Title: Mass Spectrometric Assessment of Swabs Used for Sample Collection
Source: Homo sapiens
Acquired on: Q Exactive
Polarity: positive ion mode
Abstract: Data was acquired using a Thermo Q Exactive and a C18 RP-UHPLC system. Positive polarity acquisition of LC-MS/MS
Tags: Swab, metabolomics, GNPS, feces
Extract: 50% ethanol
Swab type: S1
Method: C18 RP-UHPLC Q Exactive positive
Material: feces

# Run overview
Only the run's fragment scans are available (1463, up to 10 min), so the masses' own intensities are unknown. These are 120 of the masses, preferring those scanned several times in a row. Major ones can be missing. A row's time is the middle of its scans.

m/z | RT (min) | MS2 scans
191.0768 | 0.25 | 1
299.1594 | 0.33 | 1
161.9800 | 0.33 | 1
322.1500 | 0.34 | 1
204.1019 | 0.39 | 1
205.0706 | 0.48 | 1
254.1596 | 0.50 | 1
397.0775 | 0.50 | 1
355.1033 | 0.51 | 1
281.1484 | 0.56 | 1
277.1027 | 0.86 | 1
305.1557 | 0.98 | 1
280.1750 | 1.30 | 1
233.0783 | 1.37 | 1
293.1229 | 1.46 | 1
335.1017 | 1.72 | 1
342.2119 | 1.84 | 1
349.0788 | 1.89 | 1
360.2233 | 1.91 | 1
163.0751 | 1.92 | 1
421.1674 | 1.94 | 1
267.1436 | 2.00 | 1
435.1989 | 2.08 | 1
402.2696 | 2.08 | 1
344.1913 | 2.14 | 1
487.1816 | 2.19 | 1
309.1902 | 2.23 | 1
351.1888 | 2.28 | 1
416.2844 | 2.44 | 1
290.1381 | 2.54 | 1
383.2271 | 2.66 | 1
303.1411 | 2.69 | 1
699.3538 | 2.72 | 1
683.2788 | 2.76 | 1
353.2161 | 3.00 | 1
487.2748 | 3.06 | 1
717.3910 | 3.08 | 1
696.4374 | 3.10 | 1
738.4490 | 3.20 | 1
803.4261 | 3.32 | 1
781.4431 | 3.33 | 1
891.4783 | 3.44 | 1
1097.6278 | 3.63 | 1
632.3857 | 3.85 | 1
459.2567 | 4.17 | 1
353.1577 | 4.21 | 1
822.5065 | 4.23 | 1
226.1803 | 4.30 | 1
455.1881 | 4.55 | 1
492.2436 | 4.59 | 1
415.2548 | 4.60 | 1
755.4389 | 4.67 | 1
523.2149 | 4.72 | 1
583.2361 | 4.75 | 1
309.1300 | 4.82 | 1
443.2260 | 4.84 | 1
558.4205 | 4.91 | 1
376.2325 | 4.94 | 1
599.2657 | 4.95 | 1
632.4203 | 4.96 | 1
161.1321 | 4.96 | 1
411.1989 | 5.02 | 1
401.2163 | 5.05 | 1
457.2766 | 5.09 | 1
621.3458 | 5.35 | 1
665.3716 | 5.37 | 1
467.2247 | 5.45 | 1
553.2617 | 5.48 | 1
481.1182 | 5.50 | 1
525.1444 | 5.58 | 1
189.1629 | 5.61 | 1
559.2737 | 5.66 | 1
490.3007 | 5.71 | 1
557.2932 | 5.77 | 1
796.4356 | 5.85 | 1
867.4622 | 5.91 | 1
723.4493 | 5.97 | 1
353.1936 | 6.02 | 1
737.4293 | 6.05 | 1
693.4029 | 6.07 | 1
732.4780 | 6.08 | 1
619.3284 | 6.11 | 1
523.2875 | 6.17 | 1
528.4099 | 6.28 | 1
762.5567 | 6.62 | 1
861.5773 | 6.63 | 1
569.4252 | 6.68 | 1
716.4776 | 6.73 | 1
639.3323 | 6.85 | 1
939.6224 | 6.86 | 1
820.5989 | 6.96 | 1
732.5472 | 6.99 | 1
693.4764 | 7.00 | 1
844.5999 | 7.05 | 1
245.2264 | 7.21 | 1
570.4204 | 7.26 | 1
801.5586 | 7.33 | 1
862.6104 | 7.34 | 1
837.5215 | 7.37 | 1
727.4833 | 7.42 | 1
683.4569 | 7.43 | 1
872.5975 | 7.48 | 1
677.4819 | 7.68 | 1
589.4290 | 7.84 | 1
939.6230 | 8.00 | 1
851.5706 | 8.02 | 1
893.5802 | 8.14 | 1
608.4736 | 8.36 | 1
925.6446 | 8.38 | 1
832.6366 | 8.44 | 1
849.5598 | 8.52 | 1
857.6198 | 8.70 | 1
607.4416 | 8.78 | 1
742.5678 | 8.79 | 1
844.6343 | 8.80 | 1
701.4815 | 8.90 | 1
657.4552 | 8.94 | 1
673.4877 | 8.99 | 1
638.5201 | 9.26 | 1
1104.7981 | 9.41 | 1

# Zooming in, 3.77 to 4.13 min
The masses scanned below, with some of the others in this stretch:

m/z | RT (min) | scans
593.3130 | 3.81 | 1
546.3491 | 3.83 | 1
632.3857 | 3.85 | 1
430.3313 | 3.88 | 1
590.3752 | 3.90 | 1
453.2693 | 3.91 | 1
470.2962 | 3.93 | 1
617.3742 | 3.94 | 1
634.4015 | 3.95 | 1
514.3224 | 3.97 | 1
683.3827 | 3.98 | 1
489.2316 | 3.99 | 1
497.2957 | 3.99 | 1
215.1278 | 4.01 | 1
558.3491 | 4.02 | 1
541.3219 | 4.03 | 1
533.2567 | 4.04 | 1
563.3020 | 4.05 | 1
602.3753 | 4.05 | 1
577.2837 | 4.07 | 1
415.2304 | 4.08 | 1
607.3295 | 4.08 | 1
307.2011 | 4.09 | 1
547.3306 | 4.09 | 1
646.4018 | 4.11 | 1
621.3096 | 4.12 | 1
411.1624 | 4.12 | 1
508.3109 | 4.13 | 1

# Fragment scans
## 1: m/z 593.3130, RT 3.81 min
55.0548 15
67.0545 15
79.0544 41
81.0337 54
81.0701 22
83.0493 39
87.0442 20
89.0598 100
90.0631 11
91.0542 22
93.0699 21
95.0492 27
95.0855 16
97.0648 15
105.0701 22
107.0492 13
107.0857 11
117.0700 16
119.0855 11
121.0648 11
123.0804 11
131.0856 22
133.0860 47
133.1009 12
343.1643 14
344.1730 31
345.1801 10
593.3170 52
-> Likely formula C26H50O13 ([M+Na]+, ion C26H50NaO13+). This ion alone may not settle the call. Confidence 0.81.
Peak assignments:
m/z 55.0548 C4H7+
m/z 67.0545 C5H7+
m/z 79.0544 C6H7+
m/z 81.0337 C5H5O+
m/z 81.0701 C6H9+
m/z 83.0493 C5H7O+
m/z 87.0442 C4H7O2+
m/z 89.0598 C4H9O2+
m/z 91.0542 C7H7+
m/z 93.0699 C7H9+
m/z 95.0492 C6H7O+
m/z 95.0855 C7H11+
m/z 97.0648 C6H9O+
m/z 105.0701 C8H9+
m/z 107.0492 C7H7O+
m/z 107.0857 C8H11+
m/z 117.0700 C9H9+
m/z 119.0855 C9H11+
m/z 121.0648 C8H9O+
m/z 123.0804 C8H11O+
m/z 131.0856 C10H11+
m/z 593.3170 precursor

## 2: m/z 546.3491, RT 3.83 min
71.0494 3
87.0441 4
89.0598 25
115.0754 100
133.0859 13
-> Likely formula C24H48O12 ([M+NH4]+, ion C24H52NO12+). Confidence 0.99.
Peak assignments:
m/z 89.0598 C4H9O2+
m/z 115.0754 C6H11O2+
Chance of each structure for C24H48O12 [M+NH4]+:
0.34 CC(C)C(=O)OCCOCCOCCOCCOCCOCCOCCOCCOCCOCCO
0.09 CCCC(=O)OCCOCCOCCOCCOCCOCCOCCOCCOCCOCCO (in silico)
0.05 C=COCCOCCOCCOCCOCCOCCOCCOCCOCCOCCOCCO
0.52 something else

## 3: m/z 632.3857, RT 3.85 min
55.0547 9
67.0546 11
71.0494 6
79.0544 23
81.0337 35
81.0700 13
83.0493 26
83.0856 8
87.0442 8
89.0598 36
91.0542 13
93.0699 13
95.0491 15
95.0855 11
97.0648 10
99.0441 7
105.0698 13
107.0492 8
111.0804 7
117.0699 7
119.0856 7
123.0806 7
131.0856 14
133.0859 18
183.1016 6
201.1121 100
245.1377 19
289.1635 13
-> Likely formula C28H54O14 ([M+NH4]+, ion C28H58NO14+). This scan alone may not settle the call. Confidence 0.89.
Peak assignments:
m/z 55.0547 C4H7+
m/z 67.0546 C5H7+
m/z 71.0494 C4H7O+
m/z 79.0544 C6H7+
m/z 81.0337 C5H5O+
m/z 81.0700 C6H9+
m/z 83.0493 C5H7O+
m/z 83.0856 C6H11+
m/z 87.0442 C4H7O2+
m/z 89.0598 C4H9O2+
m/z 91.0542 C7H7+
m/z 93.0699 C7H9+
m/z 95.0491 C6H7O+
m/z 95.0855 C7H11+
m/z 97.0648 C6H9O+
m/z 99.0441 C5H7O2+
m/z 105.0698 C8H9+
m/z 107.0492 C7H7O+
m/z 111.0804 C7H11O+
m/z 117.0699 C9H9+
m/z 119.0856 C9H11+
m/z 123.0806 C8H11O+
m/z 131.0856 C10H11+
m/z 183.1016 C10H15O3+
m/z 201.1121 C10H17O4+
m/z 245.1377 C12H21O5+

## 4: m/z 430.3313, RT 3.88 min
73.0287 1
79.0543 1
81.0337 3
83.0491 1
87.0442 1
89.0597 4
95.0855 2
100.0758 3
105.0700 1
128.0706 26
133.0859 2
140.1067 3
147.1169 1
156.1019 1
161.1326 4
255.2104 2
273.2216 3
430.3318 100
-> Ion formula C27H44NO3+; adduct and structure open. Confidence 1.00.
Peak assignments:
m/z 73.0287 C3H5O2+
m/z 79.0543 C6H7+
m/z 81.0337 C5H5O+
m/z 83.0491 C5H7O+
m/z 87.0442 C4H7O2+
m/z 95.0855 C7H11+
m/z 100.0758 C5H10NO+
m/z 105.0700 C8H9+
m/z 128.0706 C6H10NO2+
m/z 140.1067 C8H14NO+
m/z 147.1169 C11H15+
m/z 156.1019 C8H14NO2+
m/z 161.1326 C12H17+
m/z 255.2104 C19H27+
m/z 273.2216 C19H29O+
m/z 430.3318 precursor

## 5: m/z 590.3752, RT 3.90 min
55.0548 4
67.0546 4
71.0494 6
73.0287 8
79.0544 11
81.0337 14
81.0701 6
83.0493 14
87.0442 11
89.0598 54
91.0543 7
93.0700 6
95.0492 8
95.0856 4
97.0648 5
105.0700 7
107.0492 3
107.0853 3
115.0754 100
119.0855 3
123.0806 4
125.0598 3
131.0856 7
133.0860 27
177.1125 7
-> Likely formula C26H52O13 ([M+NH4]+, ion C26H56NO13+). Confidence 0.88.
Peak assignments:
m/z 55.0548 C4H7+
m/z 71.0494 C4H7O+
m/z 73.0287 C3H5O2+
m/z 79.0544 C6H7+
m/z 81.0337 C5H5O+
m/z 81.0701 C6H9+
m/z 83.0493 C5H7O+
m/z 87.0442 C4H7O2+
m/z 89.0598 C4H9O2+
m/z 91.0543 C7H7+
m/z 93.0700 C7H9+
m/z 95.0492 C6H7O+
m/z 95.0856 C7H11+
m/z 97.0648 C6H9O+
m/z 105.0700 C8H9+
m/z 115.0754 C6H11O2+
m/z 131.0856 C10H11+
Chance of each structure for C26H52O13 [M+NH4]+:
0.34 CCCC(=O)OCCOCCOCCOCCOCCOCCOCCOCCOCCOCCOCCO
0.09 C=COCCOCCOCCOCCOCCOCCOCCOCCOCCOCCOCCOCCO
0.04 CC(C)C(=O)OCCOCCOCCOCCOCCOCCOCCOCCOCCOCCOCCO (in silico)
0.53 something else

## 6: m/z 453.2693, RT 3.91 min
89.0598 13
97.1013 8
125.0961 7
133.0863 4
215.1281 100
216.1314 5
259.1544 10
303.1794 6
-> Likely formula C21H40O10 ([M+H]+, ion C21H41O10+). Confidence 0.96.
Peak assignments:
m/z 89.0598 C4H9O2+
m/z 97.1013 C7H13+
m/z 125.0961 C8H13O+
m/z 215.1281 C11H19O4+
m/z 259.1544 C13H23O5+
m/z 303.1794 C15H27O6+
Chance of each structure for C21H40O10 [M+H]+:
0.09 O=C(CCCCCCCC(=O)OCCOCCOCCO)OCCOCCOCCO (in silico)
0.04 O=C(O)CCCCCCCC(=O)OCCOCCOCCOCCOCCOCCO (in silico)
0.87 something else

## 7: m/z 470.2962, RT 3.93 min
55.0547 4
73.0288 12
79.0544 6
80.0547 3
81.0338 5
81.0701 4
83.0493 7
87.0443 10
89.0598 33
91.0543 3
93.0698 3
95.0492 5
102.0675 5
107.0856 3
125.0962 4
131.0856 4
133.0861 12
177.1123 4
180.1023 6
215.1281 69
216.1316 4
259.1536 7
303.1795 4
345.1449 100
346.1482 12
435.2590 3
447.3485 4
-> Comes out with scan 6, and together they fit one molecule, C21H40O10, as [M+H]+ there and [M+NH4]+ here. That would make the ion C21H44NO10+.
Peak assignments:
m/z 73.0288 C3H5O2+
m/z 79.0544 C6H7+
m/z 81.0338 C5H5O+
m/z 81.0701 C6H9+
m/z 83.0493 C5H7O+
m/z 87.0443 C4H7O2+
m/z 89.0598 C4H9O2+
m/z 95.0492 C6H7O+
m/z 125.0962 C8H13O+
m/z 131.0856 C10H11+
m/z 180.1023 C10H14NO2+
m/z 215.1281 C11H19O4+
Chance of each structure for C21H40O10 [M+NH4]+:
0.17 O=C(O)CCCCCCCC(=O)OCCOCCOCCOCCOCCOCCO (in silico)
0.83 something else

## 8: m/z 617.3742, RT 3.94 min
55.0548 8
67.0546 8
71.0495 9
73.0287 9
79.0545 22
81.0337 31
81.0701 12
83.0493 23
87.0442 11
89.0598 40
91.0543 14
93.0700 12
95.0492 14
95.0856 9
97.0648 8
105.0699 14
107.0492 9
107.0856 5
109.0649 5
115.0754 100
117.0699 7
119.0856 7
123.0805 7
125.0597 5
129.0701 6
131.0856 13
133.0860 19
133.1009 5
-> Best ion formula, uncertain: C28H57O14+. Confidence 0.63.
Peak assignments:
m/z 55.0548 C4H7+
m/z 67.0546 C5H7+
m/z 71.0495 C4H7O+
m/z 73.0287 C3H5O2+
m/z 79.0545 C6H7+
m/z 81.0337 C5H5O+
m/z 81.0701 C6H9+
m/z 83.0493 C5H7O+
m/z 87.0442 C4H7O2+
m/z 89.0598 C4H9O2+
m/z 91.0543 C7H7+
m/z 93.0700 C7H9+
m/z 95.0492 C6H7O+
m/z 95.0856 C7H11+
m/z 97.0648 C6H9O+
m/z 105.0699 C8H9+
m/z 107.0492 C7H7O+
m/z 107.0856 C8H11+
m/z 109.0649 C7H9O+
m/z 115.0754 C6H11O2+
m/z 117.0699 C9H9+
m/z 119.0856 C9H11+
m/z 123.0805 C8H11O+
m/z 125.0597 C7H9O2+
m/z 129.0701 C10H9+
m/z 131.0856 C10H11+

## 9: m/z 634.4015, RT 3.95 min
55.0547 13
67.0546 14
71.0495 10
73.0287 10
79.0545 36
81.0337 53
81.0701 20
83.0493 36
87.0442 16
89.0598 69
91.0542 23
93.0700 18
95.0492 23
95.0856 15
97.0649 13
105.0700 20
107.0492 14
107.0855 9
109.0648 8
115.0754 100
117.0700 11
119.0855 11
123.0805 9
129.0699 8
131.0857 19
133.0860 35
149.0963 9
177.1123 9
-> Best ion formula, uncertain: C28H60NO14+. This spectrum alone may not be enough to confirm it. Confidence 0.61.
Peak assignments:
m/z 55.0547 C4H7+
m/z 67.0546 C5H7+
m/z 71.0495 C4H7O+
m/z 73.0287 C3H5O2+
m/z 79.0545 C6H7+
m/z 81.0337 C5H5O+
m/z 81.0701 C6H9+
m/z 83.0493 C5H7O+
m/z 87.0442 C4H7O2+
m/z 89.0598 C4H9O2+
m/z 91.0542 C7H7+
m/z 93.0700 C7H9+
m/z 95.0492 C6H7O+
m/z 95.0856 C7H11+
m/z 97.0649 C6H9O+
m/z 105.0700 C8H9+
m/z 107.0492 C7H7O+
m/z 107.0855 C8H11+
m/z 109.0648 C7H9O+
m/z 115.0754 C6H11O2+
m/z 117.0700 C9H9+
m/z 119.0855 C9H11+
m/z 123.0805 C8H11O+
m/z 129.0699 C10H9+
m/z 131.0857 C10H11+
m/z 149.0963 C10H13O+
Chance of each structure for C28H56O14 [M+NH4]+:
0.26 CCCC(=O)OCCOCCOCCOCCOCCOCCOCCOCCOCCOCCOCCOCCO
0.74 something else

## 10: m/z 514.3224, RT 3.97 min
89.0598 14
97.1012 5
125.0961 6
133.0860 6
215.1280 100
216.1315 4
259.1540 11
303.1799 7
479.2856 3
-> Likely formula C23H44O11 ([M+NH4]+, ion C23H48NO11+). Confidence 0.87.
Peak assignments:
m/z 89.0598 C4H9O2+
m/z 97.1012 C7H13+
m/z 125.0961 C8H13O+
m/z 215.1280 C11H19O4+
m/z 259.1540 C13H23O5+
Chance of each structure for C23H44O11 [M+NH4]+:
0.15 O=C(O)CCCCCCCC(=O)OCCOCCOCCOCCOCCOCCOCCO (in silico)
0.07 O=C(CCCCCCCC(=O)OCCOCCOCCOCCO)OCCOCCOCCO (in silico)
0.78 something else

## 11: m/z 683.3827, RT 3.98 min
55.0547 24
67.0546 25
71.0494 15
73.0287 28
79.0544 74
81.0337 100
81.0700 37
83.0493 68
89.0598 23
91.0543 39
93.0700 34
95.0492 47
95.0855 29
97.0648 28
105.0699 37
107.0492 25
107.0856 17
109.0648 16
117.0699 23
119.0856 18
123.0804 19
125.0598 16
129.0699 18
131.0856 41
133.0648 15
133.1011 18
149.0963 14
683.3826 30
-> By mass alone: 149.0963 C10H13O+, 131.0856 C10H11+, 129.0699 C10H9+, 125.0598 C7H9O2+, 123.0804 C8H11O+, 119.0856 C9H11+, 117.0699 C9H9+, 109.0648 C7H9O+, 107.0856 C8H11+, 107.0492 C7H7O+, 105.0699 C8H9+, 97.0648 C6H9O+, 95.0855 C7H11+, 95.0492 C6H7O+, 93.0700 C7H9+, 91.0543 C7H7+, 89.0598 C4H9O2+, 83.0493 C5H7O+, 81.0700 C6H9+, 81.0337 C5H5O+, 79.0544 C6H7+, 73.0287 C3H5O2+, 71.0494 C4H7O+, 67.0546 C5H7+, 55.0547 C4H7+. Ranked ion formulas (unconfirmed): C32H59O15+, score 0.37. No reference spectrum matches.

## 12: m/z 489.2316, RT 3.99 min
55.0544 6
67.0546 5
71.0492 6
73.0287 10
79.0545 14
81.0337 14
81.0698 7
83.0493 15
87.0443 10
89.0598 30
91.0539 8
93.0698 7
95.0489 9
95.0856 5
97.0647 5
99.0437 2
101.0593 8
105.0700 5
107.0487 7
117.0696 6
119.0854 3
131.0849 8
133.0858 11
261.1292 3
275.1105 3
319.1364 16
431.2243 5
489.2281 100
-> By mass alone: 119.0854 C9H11+, 117.0696 C9H9+, 105.0700 C8H9+, 97.0647 C6H9O+, 95.0856 C7H11+, 95.0489 C6H7O+, 93.0698 C7H9+, 91.0539 C7H7+, 89.0598 C4H9O2+, 87.0443 C4H7O2+, 83.0493 C5H7O+, 81.0698 C6H9+, 81.0337 C5H5O+, 79.0545 C6H7+, 73.0287 C3H5O2+, 71.0492 C4H7O+, 67.0546 C5H7+, 55.0544 C4H7+. Formula: undetermined. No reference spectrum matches.

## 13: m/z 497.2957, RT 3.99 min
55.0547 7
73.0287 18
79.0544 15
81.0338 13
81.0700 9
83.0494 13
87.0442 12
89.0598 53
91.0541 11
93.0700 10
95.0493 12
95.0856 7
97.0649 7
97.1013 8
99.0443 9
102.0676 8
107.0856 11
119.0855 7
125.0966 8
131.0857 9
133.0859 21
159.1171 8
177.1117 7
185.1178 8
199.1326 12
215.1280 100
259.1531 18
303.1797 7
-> Comes out with scan 10, and the two masses fit one molecule, C23H44O11, as [M+NH4]+ there and [M+H]+ here. The ion is then C23H45O11+.
Peak assignments:
m/z 55.0547 C4H7+
m/z 73.0287 C3H5O2+
m/z 79.0544 C6H7+
m/z 81.0338 C5H5O+
m/z 81.0700 C6H9+
m/z 83.0494 C5H7O+
m/z 87.0442 C4H7O2+
m/z 89.0598 C4H9O2+
m/z 91.0541 C7H7+
m/z 93.0700 C7H9+
m/z 95.0493 C6H7O+
m/z 95.0856 C7H11+
m/z 97.0649 C6H9O+
m/z 97.1013 C7H13+
m/z 99.0443 C5H7O2+
m/z 107.0856 C8H11+
m/z 119.0855 C9H11+
m/z 125.0966 C8H13O+
m/z 131.0857 C10H11+
m/z 159.1171 C12H15+
m/z 185.1178 C10H17O3+
m/z 199.1326 C11H19O3+
m/z 215.1280 C11H19O4+
m/z 303.1797 C15H27O6+
Chance of each structure for C23H44O11 [M+H]+:
0.06 O=C(CCCCCCCC(=O)OCCOCCOCCOCCO)OCCOCCOCCO (in silico)
0.04 O=C(O)CCCCCCCC(=O)OCCOCCOCCOCCOCCOCCOCCO (in silico)
0.90 something else

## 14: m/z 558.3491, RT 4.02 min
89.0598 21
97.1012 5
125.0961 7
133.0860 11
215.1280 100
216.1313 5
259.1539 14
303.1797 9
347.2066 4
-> Likely formula C25H48O12 ([M+NH4]+, ion C25H52NO12+). Confidence 0.98.
Peak assignments:
m/z 89.0598 C4H9O2+
m/z 97.1012 C7H13+
m/z 125.0961 C8H13O+
m/z 215.1280 C11H19O4+
m/z 259.1539 C13H23O5+
m/z 303.1797 C15H27O6+
Chance of each structure for C25H48O12 [M+NH4]+:
0.13 O=C(O)CCCCCCCC(=O)OCCOCCOCCOCCOCCOCCOCCOCCO (in silico)
0.09 O=C(CCCCCCCC(=O)OCCOCCOCCOCCO)OCCOCCOCCOCCO (in silico)
0.78 something else

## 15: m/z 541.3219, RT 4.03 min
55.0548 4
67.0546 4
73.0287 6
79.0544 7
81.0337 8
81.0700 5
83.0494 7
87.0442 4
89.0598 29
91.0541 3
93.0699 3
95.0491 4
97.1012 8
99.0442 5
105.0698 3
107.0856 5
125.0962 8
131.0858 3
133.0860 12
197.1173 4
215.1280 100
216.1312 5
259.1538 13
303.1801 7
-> Appears at about the same time as scan 14, and the two masses fit one molecule, C25H48O12, as [M+NH4]+ there and [M+H]+ here. So this ion is probably C25H49O12+.
Peak assignments:
m/z 67.0546 C5H7+
m/z 73.0287 C3H5O2+
m/z 79.0544 C6H7+
m/z 81.0337 C5H5O+
m/z 81.0700 C6H9+
m/z 83.0494 C5H7O+
m/z 87.0442 C4H7O2+
m/z 89.0598 C4H9O2+
m/z 97.1012 C7H13+
m/z 99.0442 C5H7O2+
m/z 107.0856 C8H11+
m/z 125.0962 C8H13O+
m/z 215.1280 C11H19O4+
m/z 259.1538 C13H23O5+
m/z 303.1801 C15H27O6+
Chance of each structure for C25H48O12 [M+H]+:
0.09 O=C(CCCCCCCC(=O)OCCOCCOCCOCCO)OCCOCCOCCOCCO (in silico)
0.07 O=C(O)CCCCCCCC(=O)OCCOCCOCCOCCOCCOCCOCCOCCO (in silico)
0.84 something else

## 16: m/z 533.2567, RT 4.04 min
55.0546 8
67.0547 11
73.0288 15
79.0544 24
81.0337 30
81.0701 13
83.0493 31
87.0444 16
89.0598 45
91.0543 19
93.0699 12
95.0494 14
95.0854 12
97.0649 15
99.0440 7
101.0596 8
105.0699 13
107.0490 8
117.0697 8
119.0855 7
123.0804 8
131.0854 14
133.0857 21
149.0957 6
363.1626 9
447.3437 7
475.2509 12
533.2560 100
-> By mass alone: 131.0854 C10H11+, 123.0804 C8H11O+, 119.0855 C9H11+, 117.0697 C9H9+, 107.0490 C7H7O+, 105.0699 C8H9+, 101.0596 C5H9O2+, 99.0440 C5H7O2+, 97.0649 C6H9O+, 95.0854 C7H11+, 95.0494 C6H7O+, 93.0699 C7H9+, 91.0543 C7H7+, 89.0598 C4H9O2+, 87.0444 C4H7O2+, 83.0493 C5H7O+, 81.0701 C6H9+, 81.0337 C5H5O+, 79.0544 C6H7+, 73.0288 C3H5O2+, 67.0547 C5H7+, 55.0546 C4H7+. Ranked ion formulas (unconfirmed): C23H42NaO12+, score 0.48; C29H41O7S+, score 0.39. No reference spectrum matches.

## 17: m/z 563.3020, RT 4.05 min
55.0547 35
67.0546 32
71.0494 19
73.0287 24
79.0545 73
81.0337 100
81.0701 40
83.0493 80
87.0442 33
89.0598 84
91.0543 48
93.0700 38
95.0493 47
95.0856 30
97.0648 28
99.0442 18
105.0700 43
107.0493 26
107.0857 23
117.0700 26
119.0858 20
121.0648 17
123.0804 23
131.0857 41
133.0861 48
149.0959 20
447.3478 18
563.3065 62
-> Likely formula C25H48O12 ([M+Na]+, ion C25H48NaO12+). This ion alone may not settle the call. Confidence 0.87.
Peak assignments:
m/z 55.0547 C4H7+
m/z 67.0546 C5H7+
m/z 71.0494 C4H7O+
m/z 73.0287 C3H5O2+
m/z 79.0545 C6H7+
m/z 81.0337 C5H5O+
m/z 81.0701 C6H9+
m/z 83.0493 C5H7O+
m/z 87.0442 C4H7O2+
m/z 89.0598 C4H9O2+
m/z 91.0543 C7H7+
m/z 93.0700 C7H9+
m/z 95.0493 C6H7O+
m/z 95.0856 C7H11+
m/z 97.0648 C6H9O+
m/z 99.0442 C5H7O2+
m/z 105.0700 C8H9+
m/z 107.0493 C7H7O+
m/z 107.0857 C8H11+
m/z 117.0700 C9H9+
m/z 119.0858 C9H11+
m/z 121.0648 C8H9O+
m/z 123.0804 C8H11O+
m/z 131.0857 C10H11+
m/z 149.0959 C10H13O+
m/z 563.3065 precursor

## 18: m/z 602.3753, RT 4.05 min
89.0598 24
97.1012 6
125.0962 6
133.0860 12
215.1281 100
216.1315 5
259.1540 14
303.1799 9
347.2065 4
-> Likely formula C27H52O13 ([M+NH4]+, ion C27H56NO13+). Confidence 0.98.
Peak assignments:
m/z 89.0598 C4H9O2+
m/z 97.1012 C7H13+
m/z 125.0962 C8H13O+
m/z 215.1281 C11H19O4+
m/z 259.1540 C13H23O5+
m/z 303.1799 C15H27O6+
Chance of each structure for C27H52O13 [M+NH4]+:
0.15 O=C(O)CCCCCCCC(=O)OCCOCCOCCOCCOCCOCCOCCOCCOCCO (in silico)
0.07 O=C(CCCCCCCC(=O)OCCOCCOCCOCCOCCO)OCCOCCOCCOCCO (in silico)
0.78 something else

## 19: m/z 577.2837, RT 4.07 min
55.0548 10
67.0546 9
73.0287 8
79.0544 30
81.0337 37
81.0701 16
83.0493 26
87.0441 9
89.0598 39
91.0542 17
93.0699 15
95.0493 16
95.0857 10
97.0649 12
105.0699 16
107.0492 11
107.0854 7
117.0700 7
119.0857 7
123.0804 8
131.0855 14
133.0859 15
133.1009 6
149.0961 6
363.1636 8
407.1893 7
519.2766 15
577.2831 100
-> Likely formula C25H46O13 ([M+Na]+, ion C25H46NaO13+). This ion alone may not settle the call. Confidence 0.76.
Peak assignments:
m/z 55.0548 C4H7+
m/z 67.0546 C5H7+
m/z 73.0287 C3H5O2+
m/z 79.0544 C6H7+
m/z 81.0337 C5H5O+
m/z 81.0701 C6H9+
m/z 83.0493 C5H7O+
m/z 87.0441 C4H7O2+
m/z 89.0598 C4H9O2+
m/z 91.0542 C7H7+
m/z 93.0699 C7H9+
m/z 95.0493 C6H7O+
m/z 95.0857 C7H11+
m/z 97.0649 C6H9O+
m/z 105.0699 C8H9+
m/z 107.0492 C7H7O+
m/z 107.0854 C8H11+
m/z 117.0700 C9H9+
m/z 119.0857 C9H11+
m/z 123.0804 C8H11O+
m/z 131.0855 C10H11+
m/z 149.0961 C10H13O+
m/z 363.1636 C14H28NaO9+
m/z 407.1893 C16H32NaO10+
m/z 519.2766 C23H44NaO11+
m/z 577.2831 precursor

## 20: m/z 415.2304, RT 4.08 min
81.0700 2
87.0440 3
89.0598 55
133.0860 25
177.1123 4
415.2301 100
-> By mass alone: 89.0598 C4H9O2+, 87.0440 C4H7O2+. Formula: undetermined. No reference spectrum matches.

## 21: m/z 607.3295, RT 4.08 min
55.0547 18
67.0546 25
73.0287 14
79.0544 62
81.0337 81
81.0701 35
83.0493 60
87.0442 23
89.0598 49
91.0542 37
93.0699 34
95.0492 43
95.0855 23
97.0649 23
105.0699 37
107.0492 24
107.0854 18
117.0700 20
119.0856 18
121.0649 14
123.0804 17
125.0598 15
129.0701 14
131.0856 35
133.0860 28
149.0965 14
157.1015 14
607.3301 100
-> Appears at about the same time as scan 18, and the two masses fit one molecule, C27H52O13, as [M+NH4]+ there and [M+Na]+ here. That would make the ion C27H52NaO13+.
Peak assignments:
m/z 55.0547 C4H7+
m/z 67.0546 C5H7+
m/z 73.0287 C3H5O2+
m/z 79.0544 C6H7+
m/z 81.0337 C5H5O+
m/z 81.0701 C6H9+
m/z 83.0493 C5H7O+
m/z 87.0442 C4H7O2+
m/z 89.0598 C4H9O2+
m/z 91.0542 C7H7+
m/z 93.0699 C7H9+
m/z 95.0492 C6H7O+
m/z 95.0855 C7H11+
m/z 97.0649 C6H9O+
m/z 105.0699 C8H9+
m/z 107.0492 C7H7O+
m/z 107.0854 C8H11+
m/z 117.0700 C9H9+
m/z 119.0856 C9H11+
m/z 121.0649 C8H9O+
m/z 123.0804 C8H11O+
m/z 125.0598 C7H9O2+
m/z 129.0701 C10H9+
m/z 131.0856 C10H11+
m/z 149.0965 C10H13O+
m/z 157.1015 C12H13+
m/z 607.3301 precursor

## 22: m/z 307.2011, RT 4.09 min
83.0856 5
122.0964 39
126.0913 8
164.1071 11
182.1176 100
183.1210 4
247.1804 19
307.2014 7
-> Best ion formula, uncertain: C17H27N2O3+. Confidence 0.51.
Peak assignments:
m/z 83.0856 C6H11+
m/z 122.0964 C8H12N+
m/z 126.0913 C7H12NO+
m/z 164.1071 C10H14NO+
m/z 182.1176 C10H16NO2+
m/z 247.1804 C15H23N2O+
m/z 307.2014 precursor

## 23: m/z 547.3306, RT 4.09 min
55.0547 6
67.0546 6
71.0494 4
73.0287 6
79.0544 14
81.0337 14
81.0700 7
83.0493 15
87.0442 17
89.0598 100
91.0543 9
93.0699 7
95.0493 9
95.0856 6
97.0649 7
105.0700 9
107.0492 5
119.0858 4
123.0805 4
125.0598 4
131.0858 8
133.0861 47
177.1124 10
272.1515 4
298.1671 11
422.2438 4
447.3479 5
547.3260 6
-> [M+H]+ of C24H50O13; best candidate, uncertain: dodecaethylene glycol, OCCOCCOCCOCCOCCOCCOCCOCCOCCOCCOCCOCCO. Confidence 0.59.
Peak assignments:
m/z 55.0547 C4H7+
m/z 67.0546 C5H7+
m/z 71.0494 C4H7O+
m/z 73.0287 C3H5O2+
m/z 79.0544 C6H7+
m/z 81.0337 C5H5O+
m/z 81.0700 C6H9+
m/z 83.0493 C5H7O+
m/z 87.0442 C4H7O2+
m/z 89.0598 C4H9O2+
m/z 91.0543 C7H7+
m/z 93.0699 C7H9+
m/z 95.0493 C6H7O+
m/z 95.0856 C7H11+
m/z 97.0649 C6H9O+
m/z 105.0700 C8H9+
m/z 107.0492 C7H7O+
m/z 131.0858 C10H11+
Chance of each structure for C24H50O13 [M+H]+:
0.59 dodecaethylene glycol, OCCOCCOCCOCCOCCOCCOCCOCCOCCOCCOCCOCCO
0.41 something else

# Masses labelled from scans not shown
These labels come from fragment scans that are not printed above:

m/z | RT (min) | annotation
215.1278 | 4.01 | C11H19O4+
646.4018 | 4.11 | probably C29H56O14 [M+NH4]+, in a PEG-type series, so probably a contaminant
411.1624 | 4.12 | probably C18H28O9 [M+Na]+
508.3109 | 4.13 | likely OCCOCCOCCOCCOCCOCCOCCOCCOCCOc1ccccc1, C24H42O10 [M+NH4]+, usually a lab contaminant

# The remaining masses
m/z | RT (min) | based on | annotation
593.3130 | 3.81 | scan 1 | probably C26H50O13 [M+Na]+
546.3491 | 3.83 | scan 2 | probably C24H48O12 [M+NH4]+
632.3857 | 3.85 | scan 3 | probably C28H54O14 [M+NH4]+
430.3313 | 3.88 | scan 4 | C27H44NO3+
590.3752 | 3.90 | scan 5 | probably C26H52O13 [M+NH4]+
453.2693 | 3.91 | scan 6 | probably C21H40O10 [M+H]+
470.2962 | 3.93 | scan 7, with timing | probably [M+NH4]+ of the molecule that gives 453.2693 (C21H40O10)
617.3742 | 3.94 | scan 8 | tentatively C28H57O14+
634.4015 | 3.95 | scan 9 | tentatively C28H60NO14+
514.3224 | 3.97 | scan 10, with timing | probably [M+NH4]+ of the molecule that gives 497.2957 (C23H44O11)
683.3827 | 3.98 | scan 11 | unknown
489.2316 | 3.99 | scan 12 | unknown
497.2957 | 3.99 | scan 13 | probably C23H44O11 [M+H]+
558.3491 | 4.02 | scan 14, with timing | probably [M+NH4]+ of the molecule that gives 541.3219 (C25H48O12)
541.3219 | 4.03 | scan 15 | probably C25H48O12 [M+H]+
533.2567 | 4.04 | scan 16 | unknown
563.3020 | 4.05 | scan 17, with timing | probably [M+Na]+ of the molecule that gives 541.3219 (C25H48O12)
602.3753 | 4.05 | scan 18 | probably C27H52O13 [M+NH4]+, in a PEG-type series, so probably a contaminant
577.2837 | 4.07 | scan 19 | probably C25H46O13 [M+Na]+
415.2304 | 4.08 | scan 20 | unknown
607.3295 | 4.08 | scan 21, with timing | probably [M+Na]+ of the molecule that gives 602.3753 (C27H52O13), in a PEG-type series, so probably a contaminant
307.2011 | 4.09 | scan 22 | tentatively C17H27N2O3+
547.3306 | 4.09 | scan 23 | tentatively dodecaethylene glycol, C24H50O13 [M+H]+, usually a lab contaminant
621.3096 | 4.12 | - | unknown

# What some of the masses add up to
- At 3.91 min, 2 masses probably come from one molecule, C21H40O10: 453.2693 [M+H]+ and 470.2962 [M+NH4]+.
- At 3.99 min, 2 masses probably come from one molecule, C23H44O11: 497.2957 [M+H]+ and 514.3224 [M+NH4]+.
- At 4.03 min, 3 masses probably come from one molecule, C25H48O12: 541.3219 [M+H]+, 563.3020 [M+Na]+ and 558.3491 [M+NH4]+.
- At 4.05 min, 2 masses probably come from one molecule, C27H52O13, in a PEG-type series, so probably a contaminant: 602.3753 [M+NH4]+ and 607.3295 [M+Na]+.